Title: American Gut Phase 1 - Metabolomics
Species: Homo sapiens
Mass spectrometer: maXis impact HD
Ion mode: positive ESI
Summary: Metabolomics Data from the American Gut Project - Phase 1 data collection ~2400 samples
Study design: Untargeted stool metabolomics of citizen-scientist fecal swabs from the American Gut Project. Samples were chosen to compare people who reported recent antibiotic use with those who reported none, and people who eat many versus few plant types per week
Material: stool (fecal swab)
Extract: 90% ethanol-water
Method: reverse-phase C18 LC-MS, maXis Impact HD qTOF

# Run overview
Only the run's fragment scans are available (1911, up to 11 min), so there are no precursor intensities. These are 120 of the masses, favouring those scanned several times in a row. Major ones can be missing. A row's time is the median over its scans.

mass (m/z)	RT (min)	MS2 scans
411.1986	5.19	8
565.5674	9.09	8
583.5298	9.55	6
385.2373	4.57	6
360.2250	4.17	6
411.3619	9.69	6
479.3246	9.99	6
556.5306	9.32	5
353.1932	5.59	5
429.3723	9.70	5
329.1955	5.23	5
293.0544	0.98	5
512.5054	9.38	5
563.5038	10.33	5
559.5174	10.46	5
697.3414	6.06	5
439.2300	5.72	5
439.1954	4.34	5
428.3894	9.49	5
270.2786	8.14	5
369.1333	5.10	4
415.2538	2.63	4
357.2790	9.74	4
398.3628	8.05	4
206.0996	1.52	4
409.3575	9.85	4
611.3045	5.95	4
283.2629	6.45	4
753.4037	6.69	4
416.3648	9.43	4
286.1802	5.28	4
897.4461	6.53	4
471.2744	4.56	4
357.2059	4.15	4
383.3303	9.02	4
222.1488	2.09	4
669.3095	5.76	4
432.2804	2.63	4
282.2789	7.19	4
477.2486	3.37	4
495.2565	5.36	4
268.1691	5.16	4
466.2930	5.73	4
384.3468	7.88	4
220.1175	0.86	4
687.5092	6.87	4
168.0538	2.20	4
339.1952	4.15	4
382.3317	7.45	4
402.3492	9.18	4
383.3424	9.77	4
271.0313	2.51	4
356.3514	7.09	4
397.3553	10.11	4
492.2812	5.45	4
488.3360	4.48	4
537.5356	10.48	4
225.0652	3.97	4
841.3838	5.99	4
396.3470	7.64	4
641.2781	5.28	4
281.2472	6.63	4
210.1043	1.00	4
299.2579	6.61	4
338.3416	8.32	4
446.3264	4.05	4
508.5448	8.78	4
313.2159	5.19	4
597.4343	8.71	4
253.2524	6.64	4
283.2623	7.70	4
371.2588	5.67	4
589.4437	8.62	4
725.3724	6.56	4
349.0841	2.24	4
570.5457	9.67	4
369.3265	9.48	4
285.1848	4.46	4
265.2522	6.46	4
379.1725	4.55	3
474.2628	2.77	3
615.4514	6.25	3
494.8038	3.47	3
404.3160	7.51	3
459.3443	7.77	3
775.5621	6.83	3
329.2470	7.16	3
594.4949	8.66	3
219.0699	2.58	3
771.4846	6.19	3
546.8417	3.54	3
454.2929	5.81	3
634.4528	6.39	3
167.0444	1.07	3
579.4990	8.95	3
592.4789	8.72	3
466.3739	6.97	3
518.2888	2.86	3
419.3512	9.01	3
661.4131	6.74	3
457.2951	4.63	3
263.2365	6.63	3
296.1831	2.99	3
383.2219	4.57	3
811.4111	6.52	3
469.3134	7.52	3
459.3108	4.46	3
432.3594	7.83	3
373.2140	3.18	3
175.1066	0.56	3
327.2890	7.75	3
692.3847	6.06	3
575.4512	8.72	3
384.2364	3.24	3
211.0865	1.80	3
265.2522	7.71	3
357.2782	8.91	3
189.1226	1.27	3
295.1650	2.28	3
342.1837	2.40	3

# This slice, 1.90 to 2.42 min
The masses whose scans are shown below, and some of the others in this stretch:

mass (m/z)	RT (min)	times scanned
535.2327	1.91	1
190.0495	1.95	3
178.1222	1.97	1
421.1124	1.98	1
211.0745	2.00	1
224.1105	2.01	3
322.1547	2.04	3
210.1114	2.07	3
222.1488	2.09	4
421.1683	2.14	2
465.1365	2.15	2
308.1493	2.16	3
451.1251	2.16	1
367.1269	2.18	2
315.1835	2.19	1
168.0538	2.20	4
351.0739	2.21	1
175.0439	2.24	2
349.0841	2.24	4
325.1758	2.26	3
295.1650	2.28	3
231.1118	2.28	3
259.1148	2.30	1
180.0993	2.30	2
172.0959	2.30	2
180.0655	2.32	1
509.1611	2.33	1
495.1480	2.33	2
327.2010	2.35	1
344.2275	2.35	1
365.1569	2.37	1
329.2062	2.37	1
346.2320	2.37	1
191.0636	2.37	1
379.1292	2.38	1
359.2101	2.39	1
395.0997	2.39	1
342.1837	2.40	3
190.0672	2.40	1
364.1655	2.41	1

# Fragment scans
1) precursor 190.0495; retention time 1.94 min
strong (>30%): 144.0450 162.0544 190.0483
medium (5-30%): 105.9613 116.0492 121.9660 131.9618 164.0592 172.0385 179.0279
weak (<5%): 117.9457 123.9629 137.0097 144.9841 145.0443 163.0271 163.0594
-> C10H8NO3+; most likely C10H7NO3 as [M+H]+. No structure assigned. A better scan would help confirm this. (p = 0.92).
Peaks:
190.0483 C10H8NO3+ precursor
172.0385 C10H6NO2+
162.0544 C9H8NO2+
116.0492 C8H6N+
Chance of each structure for C10H7NO3 [M+H]+:
Kynurenic acid, O=C(O)c1cc(=O)c2ccccc2[nH]1 28%
8-hydroxy-2-quinolinecarboxylic acid, O=C(O)c1ccc2cccc(O)c2n1 9%
not listed 63%

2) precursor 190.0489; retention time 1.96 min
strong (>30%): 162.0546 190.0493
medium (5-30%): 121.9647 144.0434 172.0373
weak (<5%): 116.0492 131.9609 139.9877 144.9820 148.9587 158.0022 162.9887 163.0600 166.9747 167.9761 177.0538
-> Tentatively Kynurenic acid, O=C(O)c1cc(=O)c2ccccc2[nH]1 (C10H7NO3, [M+H]+). A better scan would help confirm this. (p = 0.51).
Peaks:
190.0493 C10H8NO3+ precursor
172.0373 C10H6NO2+
162.0546 C9H8NO2+
144.0434 C9H6NO+
116.0492 C8H6N+
Chance of each structure for C10H7NO3 [M+H]+:
Kynurenic acid, O=C(O)c1cc(=O)c2ccccc2[nH]1 51%
8-hydroxy-2-quinolinecarboxylic acid, O=C(O)c1ccc2cccc(O)c2n1 9%
not listed 40%

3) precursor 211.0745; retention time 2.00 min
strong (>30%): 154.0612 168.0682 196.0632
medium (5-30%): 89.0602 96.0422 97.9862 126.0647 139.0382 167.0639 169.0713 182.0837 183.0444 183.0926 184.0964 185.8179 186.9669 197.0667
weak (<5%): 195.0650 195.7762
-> Best ion formula, uncertain: C14H11O2+. Possibly formed in the source.

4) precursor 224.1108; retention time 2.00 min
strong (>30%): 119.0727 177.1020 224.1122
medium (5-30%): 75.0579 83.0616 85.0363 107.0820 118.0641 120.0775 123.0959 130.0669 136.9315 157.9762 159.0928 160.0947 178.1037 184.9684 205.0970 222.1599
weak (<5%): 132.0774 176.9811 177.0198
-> Mass differences fit CH2O2 + H2O to 160.0947. Low-mass fragments fit 118.0641 C8H8N+. Formula: undetermined. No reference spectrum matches.

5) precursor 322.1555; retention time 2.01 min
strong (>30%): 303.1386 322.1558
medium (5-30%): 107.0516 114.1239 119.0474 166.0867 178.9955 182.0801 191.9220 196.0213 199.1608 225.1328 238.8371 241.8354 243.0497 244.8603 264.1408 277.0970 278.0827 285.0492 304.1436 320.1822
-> Best ion formula, uncertain: C19H20N3O2+. A better scan would help confirm this.

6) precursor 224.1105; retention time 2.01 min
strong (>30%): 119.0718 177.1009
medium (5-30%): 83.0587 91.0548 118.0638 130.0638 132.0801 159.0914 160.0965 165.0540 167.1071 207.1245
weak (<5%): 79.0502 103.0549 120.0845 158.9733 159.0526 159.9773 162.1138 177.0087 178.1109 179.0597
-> Low-mass fragments fit 132.0801 C9H10N+, 118.0638 C8H8N+. Formula: undetermined. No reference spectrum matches.

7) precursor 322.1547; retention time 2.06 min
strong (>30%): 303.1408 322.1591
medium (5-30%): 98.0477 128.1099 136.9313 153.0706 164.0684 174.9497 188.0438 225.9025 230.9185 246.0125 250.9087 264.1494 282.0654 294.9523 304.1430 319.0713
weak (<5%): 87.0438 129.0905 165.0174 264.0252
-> Best ion formula, uncertain: C19H20N3O2+.

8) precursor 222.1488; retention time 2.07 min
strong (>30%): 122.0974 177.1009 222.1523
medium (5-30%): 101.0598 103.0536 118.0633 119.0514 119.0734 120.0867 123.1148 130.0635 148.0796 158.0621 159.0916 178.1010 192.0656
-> Low-mass fragments fit 103.0536 C8H7+, 101.0598 C5H9O2+. Formula: undetermined. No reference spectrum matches.

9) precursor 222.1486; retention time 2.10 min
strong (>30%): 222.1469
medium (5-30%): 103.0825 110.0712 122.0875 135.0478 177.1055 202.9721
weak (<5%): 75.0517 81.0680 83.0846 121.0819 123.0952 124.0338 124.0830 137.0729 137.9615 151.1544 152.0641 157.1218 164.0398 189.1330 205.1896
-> Best ion formula, uncertain: C13H20NO2+.

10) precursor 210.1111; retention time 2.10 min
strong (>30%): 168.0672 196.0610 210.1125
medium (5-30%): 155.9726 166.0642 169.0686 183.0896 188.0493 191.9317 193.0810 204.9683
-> Best ion formula, uncertain: C11H16NO3+. A better scan would help confirm this.

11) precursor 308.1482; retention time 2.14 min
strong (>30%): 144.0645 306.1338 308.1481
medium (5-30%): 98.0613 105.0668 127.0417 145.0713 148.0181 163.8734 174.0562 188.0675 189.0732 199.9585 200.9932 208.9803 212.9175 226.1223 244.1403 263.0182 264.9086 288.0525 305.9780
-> Low-mass fragments fit 144.0645 C6H10NO3+. Formula: undetermined. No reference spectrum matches.

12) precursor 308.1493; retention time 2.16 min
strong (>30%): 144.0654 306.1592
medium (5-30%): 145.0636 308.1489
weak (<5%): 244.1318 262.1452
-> Best ion formula, uncertain: C16H22NO5+. This ion alone may not settle the call. Some main peaks are unassigned, so the spectrum may be mixed.

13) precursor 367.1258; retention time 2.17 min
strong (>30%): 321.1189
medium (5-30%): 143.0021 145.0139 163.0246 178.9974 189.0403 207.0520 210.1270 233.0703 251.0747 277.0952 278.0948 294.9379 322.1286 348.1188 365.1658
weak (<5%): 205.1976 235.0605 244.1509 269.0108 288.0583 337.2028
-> C18H18F3N2O3+; most likely C18H17F3N2O3 as [M+H]+. No structure assigned. A better scan would help confirm this. (p = 0.80).
Peaks:
321.1189 C17H16F3N2O+
278.0948 C18H13FNO+
Chance of each structure for C18H17F3N2O3 [M+H]+:
Ridogrel, O=C(O)CCCCON=C(c1cccnc1)c1cccc(C(F)(F)F)c1 25%
not listed 75%

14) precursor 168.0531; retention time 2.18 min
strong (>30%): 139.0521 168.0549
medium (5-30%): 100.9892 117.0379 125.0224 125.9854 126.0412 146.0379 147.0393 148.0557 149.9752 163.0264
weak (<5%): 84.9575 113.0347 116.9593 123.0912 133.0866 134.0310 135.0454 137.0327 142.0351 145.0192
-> Mass differences fit C2H2O to 126.0412. Formula: undetermined. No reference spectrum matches.

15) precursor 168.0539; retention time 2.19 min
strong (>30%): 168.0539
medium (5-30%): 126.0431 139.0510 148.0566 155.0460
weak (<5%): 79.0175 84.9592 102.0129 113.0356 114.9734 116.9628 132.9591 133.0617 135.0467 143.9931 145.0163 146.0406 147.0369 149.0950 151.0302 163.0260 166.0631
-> Mass differences fit C2H2O to 126.0431. Formula: undetermined. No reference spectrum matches.

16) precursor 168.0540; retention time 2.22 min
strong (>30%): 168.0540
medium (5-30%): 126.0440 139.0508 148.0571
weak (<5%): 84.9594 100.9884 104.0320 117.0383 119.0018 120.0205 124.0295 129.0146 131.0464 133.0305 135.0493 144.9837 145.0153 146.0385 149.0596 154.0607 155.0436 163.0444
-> Mass differences fit C2H2O to 126.0440. Formula: undetermined. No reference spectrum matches.

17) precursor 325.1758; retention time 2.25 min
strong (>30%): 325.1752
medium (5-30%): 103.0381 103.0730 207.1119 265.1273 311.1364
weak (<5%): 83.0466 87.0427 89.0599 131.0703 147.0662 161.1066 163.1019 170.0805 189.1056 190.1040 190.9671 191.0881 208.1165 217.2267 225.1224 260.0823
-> C16H25N2O5+; most likely C16H24N2O5 as [M+H]+. No structure assigned. A better scan would help confirm this. (p = 0.73).
Peaks:
325.1752 C16H25N2O5+ precursor
225.1224 C11H17N2O3+
207.1119 C11H15N2O2+
170.0805 C8H12NO3+
161.1066 C10H13N2+
147.0662 C9H9NO+•
131.0703 C6H11O3+
103.0381 C4H7O3+
89.0599 C4H9O2+
87.0427 C4H7O2+

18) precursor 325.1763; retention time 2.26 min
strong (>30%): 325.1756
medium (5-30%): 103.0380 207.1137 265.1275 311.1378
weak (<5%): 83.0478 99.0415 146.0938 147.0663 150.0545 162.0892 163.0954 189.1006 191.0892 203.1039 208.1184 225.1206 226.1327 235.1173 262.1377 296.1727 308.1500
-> Best ion formula, uncertain: C16H25N2O5+. A better scan would help confirm this.

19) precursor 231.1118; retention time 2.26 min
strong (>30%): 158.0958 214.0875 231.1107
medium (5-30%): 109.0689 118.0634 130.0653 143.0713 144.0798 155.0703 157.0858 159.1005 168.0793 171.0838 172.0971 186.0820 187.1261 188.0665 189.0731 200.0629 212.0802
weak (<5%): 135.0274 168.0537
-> Likely Tetrahydroharman-3-carboxylic acid, CC1NC(C(=O)O)Cc2c1[nH]c1ccccc21 (C13H14N2O2, [M+H]+). (p = 0.75). Likely class: Harmala alkaloids. A better scan would help confirm this.
Peaks:
231.1107 C13H15N2O2+ precursor
168.0793 C12H10N+
158.0958 C11H12N+
144.0798 C10H10N+
143.0713 C10H9N+•
130.0653 C9H8N+ indolylmethyl (quinolinium)
Chance of each structure for C13H14N2O2 [M+H]+:
Tetrahydroharman-3-carboxylic acid, CC1NC(C(=O)O)Cc2c1[nH]c1ccccc21 75%
not listed 25%

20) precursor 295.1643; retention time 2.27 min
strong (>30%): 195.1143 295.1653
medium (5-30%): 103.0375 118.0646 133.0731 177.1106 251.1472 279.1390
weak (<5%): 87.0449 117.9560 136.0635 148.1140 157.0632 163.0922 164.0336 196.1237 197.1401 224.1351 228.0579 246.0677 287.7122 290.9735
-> Composition C15H23N2O4+; not identified further. A better scan would help confirm this.

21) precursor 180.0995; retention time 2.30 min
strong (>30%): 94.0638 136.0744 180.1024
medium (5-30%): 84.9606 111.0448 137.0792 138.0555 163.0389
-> Composition C8H15NNaO2+; not identified further. A better scan would help confirm this.

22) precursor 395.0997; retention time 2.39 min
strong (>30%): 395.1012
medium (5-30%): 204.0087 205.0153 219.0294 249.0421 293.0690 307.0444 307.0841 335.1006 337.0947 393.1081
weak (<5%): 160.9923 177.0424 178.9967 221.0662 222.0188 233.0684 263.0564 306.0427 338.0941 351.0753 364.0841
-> Mass differences fit C5H8O4 to 263.0564, C6H10O4 to 249.0421. Formula: undetermined. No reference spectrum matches.

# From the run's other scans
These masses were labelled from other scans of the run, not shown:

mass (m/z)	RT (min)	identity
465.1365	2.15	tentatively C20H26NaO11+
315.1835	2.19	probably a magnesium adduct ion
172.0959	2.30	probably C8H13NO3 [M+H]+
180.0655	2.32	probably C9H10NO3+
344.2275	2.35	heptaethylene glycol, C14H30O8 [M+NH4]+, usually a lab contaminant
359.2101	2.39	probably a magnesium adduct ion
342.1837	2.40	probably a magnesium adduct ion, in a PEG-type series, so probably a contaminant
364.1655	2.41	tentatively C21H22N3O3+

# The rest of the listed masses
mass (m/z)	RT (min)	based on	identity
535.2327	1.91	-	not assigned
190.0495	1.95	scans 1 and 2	tentatively Kynurenic acid, C10H7NO3 [M+H]+
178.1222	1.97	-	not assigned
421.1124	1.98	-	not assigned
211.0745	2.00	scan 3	tentatively C14H11O2+
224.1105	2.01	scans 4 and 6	not assigned
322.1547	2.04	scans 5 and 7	tentatively C19H20N3O2+
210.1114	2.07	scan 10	tentatively C11H16NO3+
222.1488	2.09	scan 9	tentatively C13H20NO2+
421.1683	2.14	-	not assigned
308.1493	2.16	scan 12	tentatively C16H22NO5+ (the spectrum may be mixed)
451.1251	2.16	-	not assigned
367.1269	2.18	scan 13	probably C18H17F3N2O3 [M+H]+
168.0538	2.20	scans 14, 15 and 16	not assigned
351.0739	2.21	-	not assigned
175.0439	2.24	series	likely a PEG-type polymer or detergent, one of a series with steps of C2H4O
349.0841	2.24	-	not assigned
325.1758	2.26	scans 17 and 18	probably C16H24N2O5 [M+H]+
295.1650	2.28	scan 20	probably C15H23N2O4+
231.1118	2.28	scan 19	likely Tetrahydroharman-3-carboxylic acid, C13H14N2O2 [M+H]+
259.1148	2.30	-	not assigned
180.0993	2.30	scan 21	probably C8H15NNaO2+
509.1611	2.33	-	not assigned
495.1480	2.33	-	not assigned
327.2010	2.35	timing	probably [M+H]+ of the molecule that gives 344.2275 (heptaethylene glycol), usually a lab contaminant
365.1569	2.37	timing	probably [M+K]+ of the molecule that gives 344.2275 (heptaethylene glycol), usually a lab contaminant
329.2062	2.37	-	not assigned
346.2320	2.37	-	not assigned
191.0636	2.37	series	likely a PEG-type polymer or detergent, one of a series with steps of C2H4O
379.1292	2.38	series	likely a PEG-type polymer or detergent, one of a series with steps of C2H4O
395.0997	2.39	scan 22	not assigned
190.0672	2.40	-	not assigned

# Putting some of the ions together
- At 2.35 min, 3 masses probably come from one molecule, heptaethylene glycol (C14H30O8), usually a lab contaminant: 344.2275 [M+NH4]+, 327.2010 [M+H]+ and 365.1569 [M+K]+.